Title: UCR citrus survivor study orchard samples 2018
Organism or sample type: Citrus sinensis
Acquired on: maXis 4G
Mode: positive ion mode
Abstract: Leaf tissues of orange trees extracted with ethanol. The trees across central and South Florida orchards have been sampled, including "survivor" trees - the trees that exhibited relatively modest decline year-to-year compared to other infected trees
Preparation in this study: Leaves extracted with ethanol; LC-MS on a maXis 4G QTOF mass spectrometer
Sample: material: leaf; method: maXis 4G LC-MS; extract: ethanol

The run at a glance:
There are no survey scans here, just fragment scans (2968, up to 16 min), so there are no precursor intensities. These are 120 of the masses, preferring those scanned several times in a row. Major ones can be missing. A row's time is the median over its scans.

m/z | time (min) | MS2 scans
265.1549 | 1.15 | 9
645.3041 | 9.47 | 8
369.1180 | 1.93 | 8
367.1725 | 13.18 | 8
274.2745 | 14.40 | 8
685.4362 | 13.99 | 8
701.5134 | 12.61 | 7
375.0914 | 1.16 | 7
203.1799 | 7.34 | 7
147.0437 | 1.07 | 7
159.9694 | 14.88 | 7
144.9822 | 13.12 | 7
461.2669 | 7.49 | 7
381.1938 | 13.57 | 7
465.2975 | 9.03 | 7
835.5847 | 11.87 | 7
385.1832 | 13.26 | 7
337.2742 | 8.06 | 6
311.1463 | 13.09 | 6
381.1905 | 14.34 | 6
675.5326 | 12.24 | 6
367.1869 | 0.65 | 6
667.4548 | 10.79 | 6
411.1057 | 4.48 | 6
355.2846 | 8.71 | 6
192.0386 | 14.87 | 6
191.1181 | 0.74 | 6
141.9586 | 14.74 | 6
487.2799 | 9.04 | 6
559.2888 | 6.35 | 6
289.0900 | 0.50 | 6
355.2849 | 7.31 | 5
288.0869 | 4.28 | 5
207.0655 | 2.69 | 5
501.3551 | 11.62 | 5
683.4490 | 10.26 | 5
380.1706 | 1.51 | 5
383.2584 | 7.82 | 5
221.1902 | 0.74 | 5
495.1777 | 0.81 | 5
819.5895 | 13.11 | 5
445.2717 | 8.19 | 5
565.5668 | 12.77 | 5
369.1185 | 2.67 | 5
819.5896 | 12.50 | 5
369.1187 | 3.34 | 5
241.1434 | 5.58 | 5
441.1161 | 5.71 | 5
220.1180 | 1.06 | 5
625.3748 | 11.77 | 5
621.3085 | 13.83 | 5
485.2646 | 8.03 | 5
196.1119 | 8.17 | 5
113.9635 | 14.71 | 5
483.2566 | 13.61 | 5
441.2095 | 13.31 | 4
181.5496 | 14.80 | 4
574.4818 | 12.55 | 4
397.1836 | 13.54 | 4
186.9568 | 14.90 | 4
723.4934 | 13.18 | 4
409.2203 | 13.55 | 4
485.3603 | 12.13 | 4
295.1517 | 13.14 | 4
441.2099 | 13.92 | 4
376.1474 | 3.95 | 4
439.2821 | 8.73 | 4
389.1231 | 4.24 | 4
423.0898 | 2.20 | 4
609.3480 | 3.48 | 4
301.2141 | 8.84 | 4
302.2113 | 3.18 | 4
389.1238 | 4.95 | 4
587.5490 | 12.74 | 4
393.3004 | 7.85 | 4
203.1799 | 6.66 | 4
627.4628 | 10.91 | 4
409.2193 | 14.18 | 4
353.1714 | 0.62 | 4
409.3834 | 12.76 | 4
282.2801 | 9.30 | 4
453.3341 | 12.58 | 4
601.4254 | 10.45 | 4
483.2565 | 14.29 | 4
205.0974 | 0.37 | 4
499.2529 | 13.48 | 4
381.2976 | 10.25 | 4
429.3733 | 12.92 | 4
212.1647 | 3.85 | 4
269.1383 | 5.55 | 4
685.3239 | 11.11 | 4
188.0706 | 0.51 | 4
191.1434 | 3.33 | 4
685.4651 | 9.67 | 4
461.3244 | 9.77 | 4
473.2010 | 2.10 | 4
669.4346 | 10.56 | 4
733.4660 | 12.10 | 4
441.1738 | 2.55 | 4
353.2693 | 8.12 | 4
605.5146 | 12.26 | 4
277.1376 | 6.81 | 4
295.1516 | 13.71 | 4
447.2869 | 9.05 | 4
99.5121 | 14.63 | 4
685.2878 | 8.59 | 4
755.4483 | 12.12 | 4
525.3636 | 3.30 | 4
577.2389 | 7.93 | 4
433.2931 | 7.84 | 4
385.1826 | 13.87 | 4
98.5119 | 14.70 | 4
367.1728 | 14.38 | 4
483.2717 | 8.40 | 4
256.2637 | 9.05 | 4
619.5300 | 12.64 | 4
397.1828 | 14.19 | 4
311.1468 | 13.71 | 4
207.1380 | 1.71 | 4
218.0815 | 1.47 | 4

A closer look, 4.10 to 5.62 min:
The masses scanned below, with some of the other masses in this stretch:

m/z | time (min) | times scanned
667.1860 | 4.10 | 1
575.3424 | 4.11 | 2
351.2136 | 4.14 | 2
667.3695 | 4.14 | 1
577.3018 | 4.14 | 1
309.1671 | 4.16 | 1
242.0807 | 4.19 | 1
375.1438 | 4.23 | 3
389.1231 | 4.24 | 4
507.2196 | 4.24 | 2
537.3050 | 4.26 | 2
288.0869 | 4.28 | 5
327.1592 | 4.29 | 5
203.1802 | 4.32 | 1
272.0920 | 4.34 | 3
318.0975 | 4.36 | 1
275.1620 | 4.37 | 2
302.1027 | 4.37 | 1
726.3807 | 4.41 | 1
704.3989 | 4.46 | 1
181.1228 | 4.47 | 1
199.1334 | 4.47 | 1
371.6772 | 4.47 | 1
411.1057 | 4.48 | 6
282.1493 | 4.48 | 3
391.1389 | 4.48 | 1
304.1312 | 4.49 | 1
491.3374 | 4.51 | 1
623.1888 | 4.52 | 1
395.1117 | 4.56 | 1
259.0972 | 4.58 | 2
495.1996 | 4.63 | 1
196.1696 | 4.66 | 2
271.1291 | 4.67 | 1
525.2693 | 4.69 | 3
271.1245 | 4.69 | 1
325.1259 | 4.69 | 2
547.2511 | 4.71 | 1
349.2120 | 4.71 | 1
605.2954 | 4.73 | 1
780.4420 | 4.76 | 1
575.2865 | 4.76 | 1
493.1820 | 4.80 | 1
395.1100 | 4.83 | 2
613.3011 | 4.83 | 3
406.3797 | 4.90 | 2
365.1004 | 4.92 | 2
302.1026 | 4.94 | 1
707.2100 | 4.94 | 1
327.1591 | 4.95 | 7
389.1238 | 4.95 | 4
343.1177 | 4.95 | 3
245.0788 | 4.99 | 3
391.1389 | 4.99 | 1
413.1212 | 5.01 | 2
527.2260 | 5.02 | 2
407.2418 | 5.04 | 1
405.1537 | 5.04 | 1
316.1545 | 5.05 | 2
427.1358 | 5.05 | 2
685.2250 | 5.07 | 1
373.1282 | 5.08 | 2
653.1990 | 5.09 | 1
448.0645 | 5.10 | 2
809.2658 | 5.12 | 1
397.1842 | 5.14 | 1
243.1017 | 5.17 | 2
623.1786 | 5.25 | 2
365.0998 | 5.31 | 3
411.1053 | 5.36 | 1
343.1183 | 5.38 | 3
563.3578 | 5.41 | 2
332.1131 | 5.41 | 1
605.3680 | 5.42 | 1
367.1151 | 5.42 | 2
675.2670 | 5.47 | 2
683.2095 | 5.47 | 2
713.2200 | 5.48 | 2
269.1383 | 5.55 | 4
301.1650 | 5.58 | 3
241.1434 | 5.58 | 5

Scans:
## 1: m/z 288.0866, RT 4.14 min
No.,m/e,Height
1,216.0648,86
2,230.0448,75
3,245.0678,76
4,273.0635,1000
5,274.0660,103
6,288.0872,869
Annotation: Ion C15H14NO5+, likely [M+H]+ of C15H13NO5; structure open.
Fragment ions:
216.0648: C12H10NO3+
230.0448: C12H8NO4+
273.0635: C14H11NO5+•
288.0872: precursor

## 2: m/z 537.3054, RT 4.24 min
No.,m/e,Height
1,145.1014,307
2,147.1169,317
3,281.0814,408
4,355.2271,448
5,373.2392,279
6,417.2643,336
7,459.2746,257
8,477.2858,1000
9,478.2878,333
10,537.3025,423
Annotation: Ion C29H45O9+, likely [M+H]+ of C29H44O9; structure open.
Fragment ions:
145.1014: C11H13+
147.1169: C11H15+
281.0814: C17H13O4+
355.2271: C23H31O3+
373.2392: C23H33O4+
417.2643: C25H37O5+
459.2746: C27H39O6+
477.2858: C27H41O7+
537.3025: precursor

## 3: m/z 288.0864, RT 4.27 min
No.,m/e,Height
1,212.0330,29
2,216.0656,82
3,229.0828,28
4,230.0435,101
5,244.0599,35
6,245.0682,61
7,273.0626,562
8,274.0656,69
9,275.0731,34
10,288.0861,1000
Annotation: Ion C15H14NO5+, likely [M+H]+ of C15H13NO5; structure open.
Fragment ions:
216.0656: C12H10NO3+
244.0599: C13H10NO4+
245.0682: C13H11NO4+•
273.0626: C14H11NO5+•
288.0861: precursor

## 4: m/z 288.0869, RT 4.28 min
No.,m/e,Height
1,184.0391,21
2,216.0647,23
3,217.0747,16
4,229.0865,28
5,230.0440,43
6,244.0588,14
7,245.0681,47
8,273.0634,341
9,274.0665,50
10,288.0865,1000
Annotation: Ion C15H14NO5+, likely [M+H]+ of C15H13NO5; structure open.
Fragment ions:
184.0391: C11H6NO2+
216.0647: C12H10NO3+
229.0865: C14H13O3+
230.0440: C12H8NO4+
245.0681: C13H11NO4+•
273.0634: C14H11NO5+•
288.0865: precursor

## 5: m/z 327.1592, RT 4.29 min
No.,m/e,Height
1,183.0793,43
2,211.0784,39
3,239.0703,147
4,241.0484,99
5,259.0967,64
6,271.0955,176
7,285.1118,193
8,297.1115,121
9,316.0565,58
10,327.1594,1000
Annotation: Ion C20H23O4+, likely [M+H]+ of C20H22O4; structure open.
Possible structures for C20H22O4 [M+H]+ (probability):
Dentatin, C=CC(C)(C)c1c2c(c(OC)c3ccc(=O)oc13)C=CC(C)(C)O2 29%
C=CC(C)(C)c1c(OC)c2c(c3ccc(=O)oc13)OC(C)(C)C=C2 17%
not listed 54%
Fragment ions:
239.0703: C15H11O3+
241.0484: C14H9O4+
259.0967: C15H15O4+
271.0955: C16H15O4+
285.1118: C17H17O4+
297.1115: C18H17O4+
327.1594: precursor

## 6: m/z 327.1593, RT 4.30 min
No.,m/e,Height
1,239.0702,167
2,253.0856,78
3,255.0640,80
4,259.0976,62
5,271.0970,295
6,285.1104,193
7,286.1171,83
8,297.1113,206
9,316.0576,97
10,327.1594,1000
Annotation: Ion C20H23O4+, likely [M+H]+ of C20H22O4; structure open.
Possible structures for C20H22O4 [M+H]+ (probability):
Dentatin, C=CC(C)(C)c1c2c(c(OC)c3ccc(=O)oc13)C=CC(C)(C)O2 29%
C=CC(C)(C)c1c(OC)c2c(c3ccc(=O)oc13)OC(C)(C)C=C2 17%
not listed 54%
Fragment ions:
239.0702: C15H11O3+
253.0856: C16H13O3+
255.0640: C15H11O4+
259.0976: C15H15O4+
271.0970: C16H15O4+
297.1113: C18H17O4+
327.1594: precursor

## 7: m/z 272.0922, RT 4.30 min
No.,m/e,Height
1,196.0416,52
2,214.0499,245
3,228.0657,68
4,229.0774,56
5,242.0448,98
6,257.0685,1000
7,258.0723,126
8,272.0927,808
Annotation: Ion C15H14NO4+, likely [M+H]+ of C15H13NO4; structure open.
Fragment ions:
214.0499: C12H8NO3+
228.0657: C13H10NO3+
242.0448: C13H8NO4+
257.0685: C14H11NO4+•
272.0927: precursor

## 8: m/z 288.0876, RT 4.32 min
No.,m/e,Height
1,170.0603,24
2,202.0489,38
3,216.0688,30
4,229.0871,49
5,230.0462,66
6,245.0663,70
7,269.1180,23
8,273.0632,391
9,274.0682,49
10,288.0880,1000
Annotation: Ion C15H14NO5+, likely [M+H]+ of C15H13NO5; structure open.
Fragment ions:
170.0603: C11H8NO+
202.0489: C11H8NO3+
229.0871: C14H13O3+
230.0462: C12H8NO4+
273.0632: C14H11NO5+•
288.0880: precursor

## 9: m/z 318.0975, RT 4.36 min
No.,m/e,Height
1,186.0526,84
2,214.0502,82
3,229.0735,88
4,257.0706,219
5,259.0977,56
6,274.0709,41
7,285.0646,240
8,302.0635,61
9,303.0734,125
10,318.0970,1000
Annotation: Ion C16H16NO6+, likely [M+H]+ of C16H15NO6; structure open. Likely class: Quinolines and derivatives.
Fragment ions:
186.0526: C8H10O5+•
214.0502: C12H8NO3+
229.0735: C13H11NO3+•
259.0977: C15H15O4+
274.0709: C14H12NO5+
285.0646: C15H11NO5+•
303.0734: C15H13NO6+•
318.0970: precursor

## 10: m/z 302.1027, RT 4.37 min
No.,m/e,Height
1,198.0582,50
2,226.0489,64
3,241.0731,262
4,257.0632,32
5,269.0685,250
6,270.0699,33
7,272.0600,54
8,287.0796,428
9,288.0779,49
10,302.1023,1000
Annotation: Ion C16H16NO5+, likely [M+H]+ of C16H15NO5; structure open. Likely class: Quinolines and derivatives.
Possible structures for C16H15NO5 [M+H]+ (probability):
Citpressine I, COc1cc(O)c2c(=O)c3ccc(O)c(OC)c3n(C)c2c1 15%
grandisine I, COc1cc(O)c2c(=O)c3ccc(OC)c(O)c3n(C)c2c1 5%
not listed 80%
Fragment ions:
226.0489: C13H8NO3+
241.0731: C14H11NO3+•
269.0685: C15H11NO4+•
287.0796: C15H13NO5+•
302.1023: precursor

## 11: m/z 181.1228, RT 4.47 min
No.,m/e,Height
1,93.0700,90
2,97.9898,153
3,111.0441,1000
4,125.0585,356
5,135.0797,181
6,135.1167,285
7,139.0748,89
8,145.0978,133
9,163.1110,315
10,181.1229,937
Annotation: The ion is C11H17O2+.
Fragment ions:
93.0700: C7H9+
111.0441: C6H7O2+
135.0797: C9H11O+
135.1167: C10H15+
139.0748: C8H11O2+
163.1110: C11H15O+
181.1229: precursor

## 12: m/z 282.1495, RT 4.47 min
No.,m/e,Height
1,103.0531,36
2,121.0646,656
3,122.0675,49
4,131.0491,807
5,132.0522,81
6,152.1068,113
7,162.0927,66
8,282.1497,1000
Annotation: Ion C18H20NO2+, likely [M+H]+ of C18H19NO2; structure open. Likely class: Cinnamic acids and derivatives.
Possible structures for C18H19NO2 [M+H]+ (probability):
CN(CCc1ccc(O)cc1)C(=O)C=Cc1ccccc1 (in silico) 20%
not listed 80%
Fragment ions:
121.0646: C8H9O+
131.0491: C9H7O+
152.1068: C9H14NO+
282.1497: precursor

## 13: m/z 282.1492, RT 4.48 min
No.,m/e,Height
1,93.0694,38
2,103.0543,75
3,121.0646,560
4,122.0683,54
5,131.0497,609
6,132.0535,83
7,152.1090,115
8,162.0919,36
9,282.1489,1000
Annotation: The ion is C18H20NO2+. Likely class: Cinnamic acids and derivatives.
Fragment ions:
93.0694: C7H9+
103.0543: C8H7+
121.0646: C8H9O+
131.0497: C9H7O+
162.0919: C10H12NO+
282.1489: precursor

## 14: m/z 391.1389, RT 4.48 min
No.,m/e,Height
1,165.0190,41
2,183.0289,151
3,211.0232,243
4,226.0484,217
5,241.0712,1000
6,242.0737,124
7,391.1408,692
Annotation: Ion C20H23O8+, likely [M+H]+ of C20H22O8; structure open.
Possible structures for C20H22O8 [M+H]+ (probability):
COc1ccc(C=CC(=O)c2c(O)c(OC)c(OC)c(OC)c2OC)cc1O 13%
COc1cc(C2CC(=O)c3c(OC)c(OC)c(OC)c(OC)c3O2)ccc1O (in silico) 4%
COc1ccc(C2CC(=O)c3c(OC)c(OC)c(OC)c(OC)c3O2)cc1O (in silico) 3%
not listed 80%
Fragment ions:
165.0190: C8H5O4+
183.0289: C8H7O5+
211.0232: C9H7O6+
226.0484: C10H10O6+•
241.0712: C11H13O6+
391.1408: precursor

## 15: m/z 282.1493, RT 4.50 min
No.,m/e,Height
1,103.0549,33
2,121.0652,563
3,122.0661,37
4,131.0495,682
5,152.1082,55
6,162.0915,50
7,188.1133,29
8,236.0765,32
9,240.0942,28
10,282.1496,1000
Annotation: The ion is C18H20NO2+. Likely class: Cinnamic acids and derivatives.
Fragment ions:
103.0549: C8H7+
121.0652: C8H9O+
131.0495: C9H7O+
162.0915: C10H12NO+
282.1496: precursor

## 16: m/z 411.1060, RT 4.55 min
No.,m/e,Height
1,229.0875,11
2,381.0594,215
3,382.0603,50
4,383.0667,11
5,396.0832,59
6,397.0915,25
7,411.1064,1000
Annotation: Ion C20H20NaO8+, likely [M+Na]+ of C20H20O8; structure open.
Fragment ions:
381.0594: C18H14NaO8+
396.0832: C19H17NaO8+•
397.0915: C19H18NaO8+
411.1064: precursor

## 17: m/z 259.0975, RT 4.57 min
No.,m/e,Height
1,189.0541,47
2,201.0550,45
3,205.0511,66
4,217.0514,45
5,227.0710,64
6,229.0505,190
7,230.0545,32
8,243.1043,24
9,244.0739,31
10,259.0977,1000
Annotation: Ion C15H15O4+, likely [M+H]+ of C15H14O4; structure open. Likely class: Coumarins and derivatives.
Possible structures for C15H14O4 [M+H]+ (probability):
Xanthoxyletin, COc1c2c(cc3oc(=O)ccc13)OC(C)(C)C=C2 24%
5-Methoxyseselin, COc1cc2c(c3oc(=O)ccc13)C=CC(C)(C)O2 7%
not listed 69%
Fragment ions:
189.0541: C11H9O3+
201.0550: C12H9O3+
227.0710: C14H11O3+
229.0505: C13H9O4+
244.0739: C14H12O4+•
259.0977: precursor

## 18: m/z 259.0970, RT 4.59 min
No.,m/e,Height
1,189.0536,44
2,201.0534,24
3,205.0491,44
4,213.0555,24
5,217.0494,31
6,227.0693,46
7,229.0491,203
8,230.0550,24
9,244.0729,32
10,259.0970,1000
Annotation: Ion C15H15O4+, likely [M+H]+ of C15H14O4; structure open. Likely class: Coumarins and derivatives.
Possible structures for C15H14O4 [M+H]+ (probability):
Xanthoxyletin, COc1c2c(cc3oc(=O)ccc13)OC(C)(C)C=C2 24%
5-Methoxyseselin, COc1cc2c(c3oc(=O)ccc13)C=CC(C)(C)O2 7%
not listed 69%
Fragment ions:
189.0536: C11H9O3+
205.0491: C11H9O4+
213.0555: C13H9O3+
217.0494: C12H9O4+
227.0693: C14H11O3+
229.0491: C13H9O4+
244.0729: C14H12O4+•
259.0970: precursor

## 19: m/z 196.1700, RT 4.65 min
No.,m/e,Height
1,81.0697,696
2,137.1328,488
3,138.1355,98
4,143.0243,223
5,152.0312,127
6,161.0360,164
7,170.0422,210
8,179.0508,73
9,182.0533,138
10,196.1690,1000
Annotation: The ion is C12H22NO+.
Fragment ions:
81.0697: C6H9+
137.1328: C10H17+
196.1690: precursor

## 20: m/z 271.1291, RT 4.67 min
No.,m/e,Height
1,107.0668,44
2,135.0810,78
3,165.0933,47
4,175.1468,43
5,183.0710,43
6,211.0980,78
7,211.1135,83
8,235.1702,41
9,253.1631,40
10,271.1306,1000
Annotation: Fragments with one fitting formula: 135.0810 C9H11O+.

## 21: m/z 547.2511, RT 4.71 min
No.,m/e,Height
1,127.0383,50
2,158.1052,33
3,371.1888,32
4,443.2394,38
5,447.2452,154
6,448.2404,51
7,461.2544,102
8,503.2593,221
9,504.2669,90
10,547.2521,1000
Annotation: The ion is C27H40NaO10+.
Fragment ions:
127.0383: C6H7O3+
443.2394: C24H36NaO6+
461.2544: C26H37O7+
503.2593: C26H40NaO8+
547.2521: precursor

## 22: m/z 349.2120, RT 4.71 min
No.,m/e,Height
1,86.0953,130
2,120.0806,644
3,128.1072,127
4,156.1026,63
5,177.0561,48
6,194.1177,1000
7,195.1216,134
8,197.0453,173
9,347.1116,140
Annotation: Ion C19H29N2O4+, likely [M+H]+ of C19H28N2O4; structure open.
Possible structures for C19H28N2O4 [M+H]+ (probability):
CCOC(=O)C(Cc1ccccc1)NC(=O)C(CC(C)C)NC(C)=O (in silico) 21%
CCOC(=O)C(Cc1ccccc1)NC(=O)C(NC(C)=O)C(C)CC 8%
not listed 71%
Fragment ions:
120.0806: C8H10N+
128.1072: C7H14NO+
156.1026: C8H14NO2+
194.1177: C11H16NO2+

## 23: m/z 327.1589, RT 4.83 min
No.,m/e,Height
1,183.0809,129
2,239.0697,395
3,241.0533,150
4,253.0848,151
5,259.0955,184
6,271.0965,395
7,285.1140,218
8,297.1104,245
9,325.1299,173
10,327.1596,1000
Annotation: Ion C20H23O4+, likely [M+H]+ of C20H22O4; structure open.
Possible structures for C20H22O4 [M+H]+ (probability):
Dentatin, C=CC(C)(C)c1c2c(c(OC)c3ccc(=O)oc13)C=CC(C)(C)O2 29%
C=CC(C)(C)c1c(OC)c2c(c3ccc(=O)oc13)OC(C)(C)C=C2 17%
not listed 54%
Fragment ions:
183.0809: C13H11O+
239.0697: C15H11O3+
253.0848: C16H13O3+
259.0955: C15H15O4+
271.0965: C16H15O4+
327.1596: precursor

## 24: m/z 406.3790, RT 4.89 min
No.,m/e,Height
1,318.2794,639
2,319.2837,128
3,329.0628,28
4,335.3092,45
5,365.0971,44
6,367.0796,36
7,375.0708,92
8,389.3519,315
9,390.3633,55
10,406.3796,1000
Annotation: Lipid FA 18:3 amide of spermidine (C25H47N3O, [M+H]+); chains and positions are not fixed.
Fragment ions:
318.2794: C21H36NO+
389.3519: C25H45N2O+
406.3796: precursor

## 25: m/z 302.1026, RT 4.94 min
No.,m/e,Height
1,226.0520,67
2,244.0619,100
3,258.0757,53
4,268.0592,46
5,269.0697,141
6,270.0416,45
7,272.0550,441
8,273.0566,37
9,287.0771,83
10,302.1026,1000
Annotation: Ion C16H16NO5+, likely [M+H]+ of C16H15NO5; structure open. Likely class: Quinolines and derivatives.
Fragment ions:
244.0619: C13H10NO4+
258.0757: C14H12NO4+
268.0592: C15H10NO4+
269.0697: C15H11NO4+•
272.0550: C14H10NO5+
302.1026: precursor

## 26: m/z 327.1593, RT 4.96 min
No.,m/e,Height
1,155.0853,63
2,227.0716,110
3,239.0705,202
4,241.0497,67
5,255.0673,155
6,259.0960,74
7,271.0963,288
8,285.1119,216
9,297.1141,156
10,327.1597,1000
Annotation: Ion C20H23O4+, likely [M+H]+ of C20H22O4; structure open.
Possible structures for C20H22O4 [M+H]+ (probability):
Dentatin, C=CC(C)(C)c1c2c(c(OC)c3ccc(=O)oc13)C=CC(C)(C)O2 29%
C=CC(C)(C)c1c(OC)c2c(c3ccc(=O)oc13)OC(C)(C)C=C2 17%
not listed 54%
Fragment ions:
155.0853: C12H11+
227.0716: C14H11O3+
239.0705: C15H11O3+
241.0497: C14H9O4+
259.0960: C15H15O4+
271.0963: C16H15O4+
285.1119: C17H17O4+
327.1597: precursor

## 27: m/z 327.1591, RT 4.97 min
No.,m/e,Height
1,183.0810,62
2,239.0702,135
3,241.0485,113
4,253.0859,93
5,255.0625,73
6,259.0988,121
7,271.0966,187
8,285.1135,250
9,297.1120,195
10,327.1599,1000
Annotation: Ion C20H23O4+, likely [M+H]+ of C20H22O4; structure open.
Possible structures for C20H22O4 [M+H]+ (probability):
Dentatin, C=CC(C)(C)c1c2c(c(OC)c3ccc(=O)oc13)C=CC(C)(C)O2 29%
C=CC(C)(C)c1c(OC)c2c(c3ccc(=O)oc13)OC(C)(C)C=C2 17%
not listed 54%
Fragment ions:
183.0810: C13H11O+
239.0702: C15H11O3+
241.0485: C14H9O4+
253.0859: C16H13O3+
271.0966: C16H15O4+
285.1135: C17H17O4+
297.1120: C18H17O4+
327.1599: precursor

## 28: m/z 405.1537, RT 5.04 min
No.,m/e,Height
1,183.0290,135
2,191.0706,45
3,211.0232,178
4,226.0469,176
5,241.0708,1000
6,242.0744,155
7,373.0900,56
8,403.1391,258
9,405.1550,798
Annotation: Ion C21H25O8+, likely [M+H]+ of C21H24O8; structure open.
Possible structures for C21H24O8 [M+H]+ (probability):
Citromitin, COc1ccc(C2CC(=O)c3c(OC)c(OC)c(OC)c(OC)c3O2)cc1OC 41%
COc1c(C)cc(C2CC(=O)c3c(OC)c(OC)c(OC)c(OC)c3O2)cc1O 5%
COc1ccc(C=CC(=O)c2c(O)c(OC)c(OC)c(OC)c2OC)cc1OC 5%
not listed 49%
Fragment ions:
183.0290: C8H7O5+
191.0706: C11H11O3+
211.0232: C9H7O6+
226.0469: C10H10O6+•
241.0708: C11H13O6+
405.1550: precursor

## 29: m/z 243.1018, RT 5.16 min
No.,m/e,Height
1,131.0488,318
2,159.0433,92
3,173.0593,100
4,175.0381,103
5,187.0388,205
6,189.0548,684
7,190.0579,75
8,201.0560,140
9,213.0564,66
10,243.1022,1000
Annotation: The ion is C15H15O3+. Likely class: Coumarins and derivatives.
Fragment ions:
131.0488: C9H7O+
159.0433: C10H7O2+
173.0593: C11H9O2+
175.0381: C10H7O3+
187.0388: C11H7O3+
189.0548: C11H9O3+
243.1022: precursor

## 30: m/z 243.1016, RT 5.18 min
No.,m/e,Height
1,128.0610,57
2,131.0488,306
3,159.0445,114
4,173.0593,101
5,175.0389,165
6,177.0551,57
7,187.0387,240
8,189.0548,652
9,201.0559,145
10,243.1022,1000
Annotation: The ion is C15H15O3+. Likely class: Coumarins and derivatives.
Fragment ions:
131.0488: C9H7O+
159.0445: C10H7O2+
173.0593: C11H9O2+
175.0389: C10H7O3+
177.0551: C10H9O3+
187.0387: C11H7O3+
189.0548: C11H9O3+
243.1022: precursor

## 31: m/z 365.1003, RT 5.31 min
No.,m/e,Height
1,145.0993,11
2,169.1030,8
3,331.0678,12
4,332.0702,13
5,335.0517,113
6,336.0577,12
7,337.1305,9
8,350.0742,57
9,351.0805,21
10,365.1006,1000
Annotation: Ion C19H18NaO6+, likely [M+Na]+ of C19H18O6; structure open.
Fragment ions:
335.0517: C17H12NaO6+
350.0742: C18H15NaO6+•
365.1006: precursor

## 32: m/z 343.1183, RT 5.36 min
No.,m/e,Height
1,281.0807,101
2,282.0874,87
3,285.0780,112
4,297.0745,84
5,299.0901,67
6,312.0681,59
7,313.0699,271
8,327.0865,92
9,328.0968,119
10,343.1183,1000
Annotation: Comes out with scan 31, and the two masses fit one molecule, C19H18O6, as [M+Na]+ there and [M+H]+ here. Scutellarein tetramethyl ether, COc1ccc(-c2cc(=O)c3c(OC)c(OC)c(OC)cc3o2)cc1 or a close isomer (C19H18O6, [M+H]+). Likely class: Flavonoids.
Possible structures for C19H18O6 [M+H]+ (probability):
Scutellarein tetramethyl ether, COc1ccc(-c2cc(=O)c3c(OC)c(OC)c(OC)cc3o2)cc1 48%
not listed 52%
Fragment ions:
281.0807: C17H13O4+
282.0874: C17H14O4+•
297.0745: C17H13O5+
299.0901: C17H15O5+
313.0699: C17H13O6+
327.0865: C18H15O6+
343.1183: precursor

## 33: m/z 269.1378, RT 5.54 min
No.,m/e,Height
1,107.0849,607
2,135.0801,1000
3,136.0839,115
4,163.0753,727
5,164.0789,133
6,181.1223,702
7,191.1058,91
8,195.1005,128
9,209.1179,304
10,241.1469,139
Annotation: The ion is C14H21O5+.
Fragment ions:
107.0849: C8H11+
135.0801: C9H11O+
163.0753: C10H11O2+
181.1223: C11H17O2+
191.1058: C12H15O2+
209.1179: C12H17O3+

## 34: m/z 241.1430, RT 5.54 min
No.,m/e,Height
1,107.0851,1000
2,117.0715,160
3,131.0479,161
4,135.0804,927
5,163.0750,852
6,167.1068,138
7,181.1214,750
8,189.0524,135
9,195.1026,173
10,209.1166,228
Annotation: Ion C13H21O4+, likely [M+H]+ of C13H20O4; structure open.
Fragment ions:
107.0851: C8H11+
135.0804: C9H11O+
163.0750: C10H11O2+
167.1068: C10H15O2+
181.1214: C11H17O2+
195.1026: C11H15O3+
209.1166: C12H17O3+

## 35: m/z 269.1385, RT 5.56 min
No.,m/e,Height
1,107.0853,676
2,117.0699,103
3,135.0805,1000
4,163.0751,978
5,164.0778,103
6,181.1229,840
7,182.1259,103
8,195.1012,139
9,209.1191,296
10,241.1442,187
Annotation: The ion is C14H21O5+.
Fragment ions:
107.0853: C8H11+
117.0699: C9H9+
135.0805: C9H11O+
163.0751: C10H11O2+
181.1229: C11H17O2+
195.1012: C11H15O3+
241.1442: C13H21O4+

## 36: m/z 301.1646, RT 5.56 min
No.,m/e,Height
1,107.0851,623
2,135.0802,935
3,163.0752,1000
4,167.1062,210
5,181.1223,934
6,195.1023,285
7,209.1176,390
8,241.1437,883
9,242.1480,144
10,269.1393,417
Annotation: Ion C15H25O6+, likely [M+H]+ of C15H24O6; structure open.
Fragment ions:
107.0851: C8H11+
135.0802: C9H11O+
163.0752: C10H11O2+
167.1062: C10H15O2+
181.1223: C11H17O2+
195.1023: C11H15O3+
209.1176: C12H17O3+
241.1437: C13H21O4+
269.1393: C14H21O5+

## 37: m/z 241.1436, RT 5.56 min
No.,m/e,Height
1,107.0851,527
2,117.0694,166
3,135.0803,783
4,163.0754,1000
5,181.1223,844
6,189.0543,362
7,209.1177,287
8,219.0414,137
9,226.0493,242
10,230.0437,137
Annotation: Ion C13H21O4+, likely [M+H]+ of C13H20O4; structure open.
Fragment ions:
107.0851: C8H11+
117.0694: C9H9+
135.0803: C9H11O+
163.0754: C10H11O2+
181.1223: C11H17O2+
209.1177: C12H17O3+

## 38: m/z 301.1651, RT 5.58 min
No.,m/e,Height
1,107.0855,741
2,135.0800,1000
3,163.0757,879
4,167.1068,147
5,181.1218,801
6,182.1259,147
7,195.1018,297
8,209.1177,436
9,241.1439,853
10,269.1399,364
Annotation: Ion C15H25O6+, likely [M+H]+ of C15H24O6; structure open.
Fragment ions:
107.0855: C8H11+
135.0800: C9H11O+
163.0757: C10H11O2+
167.1068: C10H15O2+
181.1218: C11H17O2+
195.1018: C11H15O3+
209.1177: C12H17O3+
241.1439: C13H21O4+
269.1399: C14H21O5+

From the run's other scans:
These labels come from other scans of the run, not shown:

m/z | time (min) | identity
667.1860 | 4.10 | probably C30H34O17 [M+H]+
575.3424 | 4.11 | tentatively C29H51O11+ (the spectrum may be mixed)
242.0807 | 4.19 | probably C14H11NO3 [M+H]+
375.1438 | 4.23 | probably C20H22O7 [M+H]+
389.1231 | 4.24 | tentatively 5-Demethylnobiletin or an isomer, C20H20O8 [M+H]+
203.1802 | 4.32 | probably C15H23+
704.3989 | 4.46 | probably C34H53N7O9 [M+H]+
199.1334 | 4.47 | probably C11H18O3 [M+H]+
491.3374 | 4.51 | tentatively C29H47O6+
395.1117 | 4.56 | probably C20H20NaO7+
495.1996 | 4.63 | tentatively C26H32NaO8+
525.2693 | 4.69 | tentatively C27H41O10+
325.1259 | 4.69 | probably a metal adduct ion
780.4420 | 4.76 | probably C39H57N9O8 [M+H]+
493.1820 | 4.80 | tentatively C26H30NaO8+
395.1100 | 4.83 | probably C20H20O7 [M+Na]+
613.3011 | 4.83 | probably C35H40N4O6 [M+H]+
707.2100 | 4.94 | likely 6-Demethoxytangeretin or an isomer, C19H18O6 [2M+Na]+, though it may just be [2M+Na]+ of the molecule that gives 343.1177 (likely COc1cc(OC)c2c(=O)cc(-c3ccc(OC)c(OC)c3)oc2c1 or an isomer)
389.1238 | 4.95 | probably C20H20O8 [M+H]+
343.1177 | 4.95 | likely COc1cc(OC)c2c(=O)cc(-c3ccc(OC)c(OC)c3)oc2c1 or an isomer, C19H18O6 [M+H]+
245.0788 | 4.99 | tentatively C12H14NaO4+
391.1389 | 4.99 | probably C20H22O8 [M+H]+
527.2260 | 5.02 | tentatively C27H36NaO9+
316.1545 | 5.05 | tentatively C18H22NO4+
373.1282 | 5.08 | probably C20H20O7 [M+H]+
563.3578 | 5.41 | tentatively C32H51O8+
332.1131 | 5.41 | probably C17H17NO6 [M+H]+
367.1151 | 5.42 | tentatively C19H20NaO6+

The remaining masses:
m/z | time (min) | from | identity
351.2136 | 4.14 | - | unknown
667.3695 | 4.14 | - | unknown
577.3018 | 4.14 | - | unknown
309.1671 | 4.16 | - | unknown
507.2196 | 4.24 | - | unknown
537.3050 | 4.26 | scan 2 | probably C29H44O9 [M+H]+
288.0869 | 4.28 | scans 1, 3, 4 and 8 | probably C15H13NO5 [M+H]+
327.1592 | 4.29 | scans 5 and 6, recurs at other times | probably C20H22O4 [M+H]+ (perhaps background, or a peak's tail)
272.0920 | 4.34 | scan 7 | probably C15H13NO4 [M+H]+
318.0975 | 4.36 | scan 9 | probably C16H15NO6 [M+H]+
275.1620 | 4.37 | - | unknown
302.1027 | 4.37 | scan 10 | probably C16H15NO5 [M+H]+
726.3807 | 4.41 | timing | probably [M+Na]+ of the molecule that gives 704.3989 (C34H53N7O9)
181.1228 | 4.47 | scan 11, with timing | probably [M+H-H2O]+ of the molecule that gives 199.1334 (C11H18O3)
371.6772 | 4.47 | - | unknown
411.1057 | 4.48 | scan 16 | probably C20H20O8 [M+Na]+
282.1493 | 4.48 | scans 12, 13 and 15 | probably C18H19NO2 [M+H]+
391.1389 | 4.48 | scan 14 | probably C20H22O8 [M+H]+
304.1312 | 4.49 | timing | probably [M+Na]+ of the molecule that gives 282.1493 (C18H19NO2)
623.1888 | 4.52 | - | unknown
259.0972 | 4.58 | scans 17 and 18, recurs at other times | probably C15H14O4 [M+H]+ (perhaps background, or a peak's tail)
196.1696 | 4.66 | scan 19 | C12H22NO+
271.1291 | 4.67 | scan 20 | unknown
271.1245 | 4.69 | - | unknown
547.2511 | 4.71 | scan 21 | C27H40NaO10+
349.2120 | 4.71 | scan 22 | probably C19H28N2O4 [M+H]+
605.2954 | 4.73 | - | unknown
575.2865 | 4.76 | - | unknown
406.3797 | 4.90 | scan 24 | FA 18:3 amide of spermidine, C25H47N3O [M+H]+
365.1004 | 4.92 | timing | probably [M+Na]+ of the molecule that gives 343.1177 (likely COc1cc(OC)c2c(=O)cc(-c3ccc(OC)c(OC)c3)oc2c1 or an isomer)
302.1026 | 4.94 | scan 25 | probably C16H15NO5 [M+H]+
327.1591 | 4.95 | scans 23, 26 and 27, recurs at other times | probably C20H22O4 [M+H]+ (perhaps background, or a peak's tail)
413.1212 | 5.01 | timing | probably [M+Na]+ of the molecule that gives 391.1389 (C20H22O8)
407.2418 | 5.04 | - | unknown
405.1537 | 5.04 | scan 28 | probably C21H24O8 [M+H]+
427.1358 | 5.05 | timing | probably [M+Na]+ of the molecule that gives 405.1537 (C21H24O8)
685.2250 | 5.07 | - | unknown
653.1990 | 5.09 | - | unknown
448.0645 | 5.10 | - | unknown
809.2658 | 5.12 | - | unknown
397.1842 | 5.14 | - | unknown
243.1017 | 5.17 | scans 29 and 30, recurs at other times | C15H15O3+ (perhaps background, or a peak's tail)
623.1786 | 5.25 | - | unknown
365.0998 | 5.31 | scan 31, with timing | probably [M+Na]+ of the molecule that gives 343.1183 (Scutellarein tetramethyl ether or an isomer)
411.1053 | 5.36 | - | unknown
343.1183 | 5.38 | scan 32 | Scutellarein tetramethyl ether or an isomer, C19H18O6 [M+H]+
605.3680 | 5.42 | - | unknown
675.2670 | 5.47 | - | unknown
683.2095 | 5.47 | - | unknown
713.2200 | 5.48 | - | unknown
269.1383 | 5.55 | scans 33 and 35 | C14H21O5+
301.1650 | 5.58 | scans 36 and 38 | probably C15H24O6 [M+H]+
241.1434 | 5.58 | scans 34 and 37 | probably C13H20O4 [M+H]+

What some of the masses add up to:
- At 4.46 min, 2 masses probably come from one molecule, C34H53N7O9: 704.3989 [M+H]+ and 726.3807 [M+Na]+.
- At 4.47 min, 2 masses probably come from one molecule, C11H18O3: 199.1334 [M+H]+ and 181.1228 [M+H-H2O]+.
- At 4.48 min, 2 masses probably come from one molecule, C18H19NO2: 282.1493 [M+H]+ and 304.1312 [M+Na]+.
- At 4.95 min, 2 masses probably come from one molecule, likely COc1cc(OC)c2c(=O)cc(-c3ccc(OC)c(OC)c3)oc2c1 or an isomer (C19H18O6): 343.1177 [M+H]+ and 365.1004 [M+Na]+.
- At 4.99 min, 2 masses probably come from one molecule, C20H22O8: 391.1389 [M+H]+ and 413.1212 [M+Na]+.
- At 5.04 min, 2 masses probably come from one molecule, C21H24O8: 405.1537 [M+H]+ and 427.1358 [M+Na]+.
- At 5.38 min, 2 masses probably come from one molecule, Scutellarein tetramethyl ether or an isomer (C19H18O6): 343.1183 [M+H]+ and 365.0998 [M+Na]+.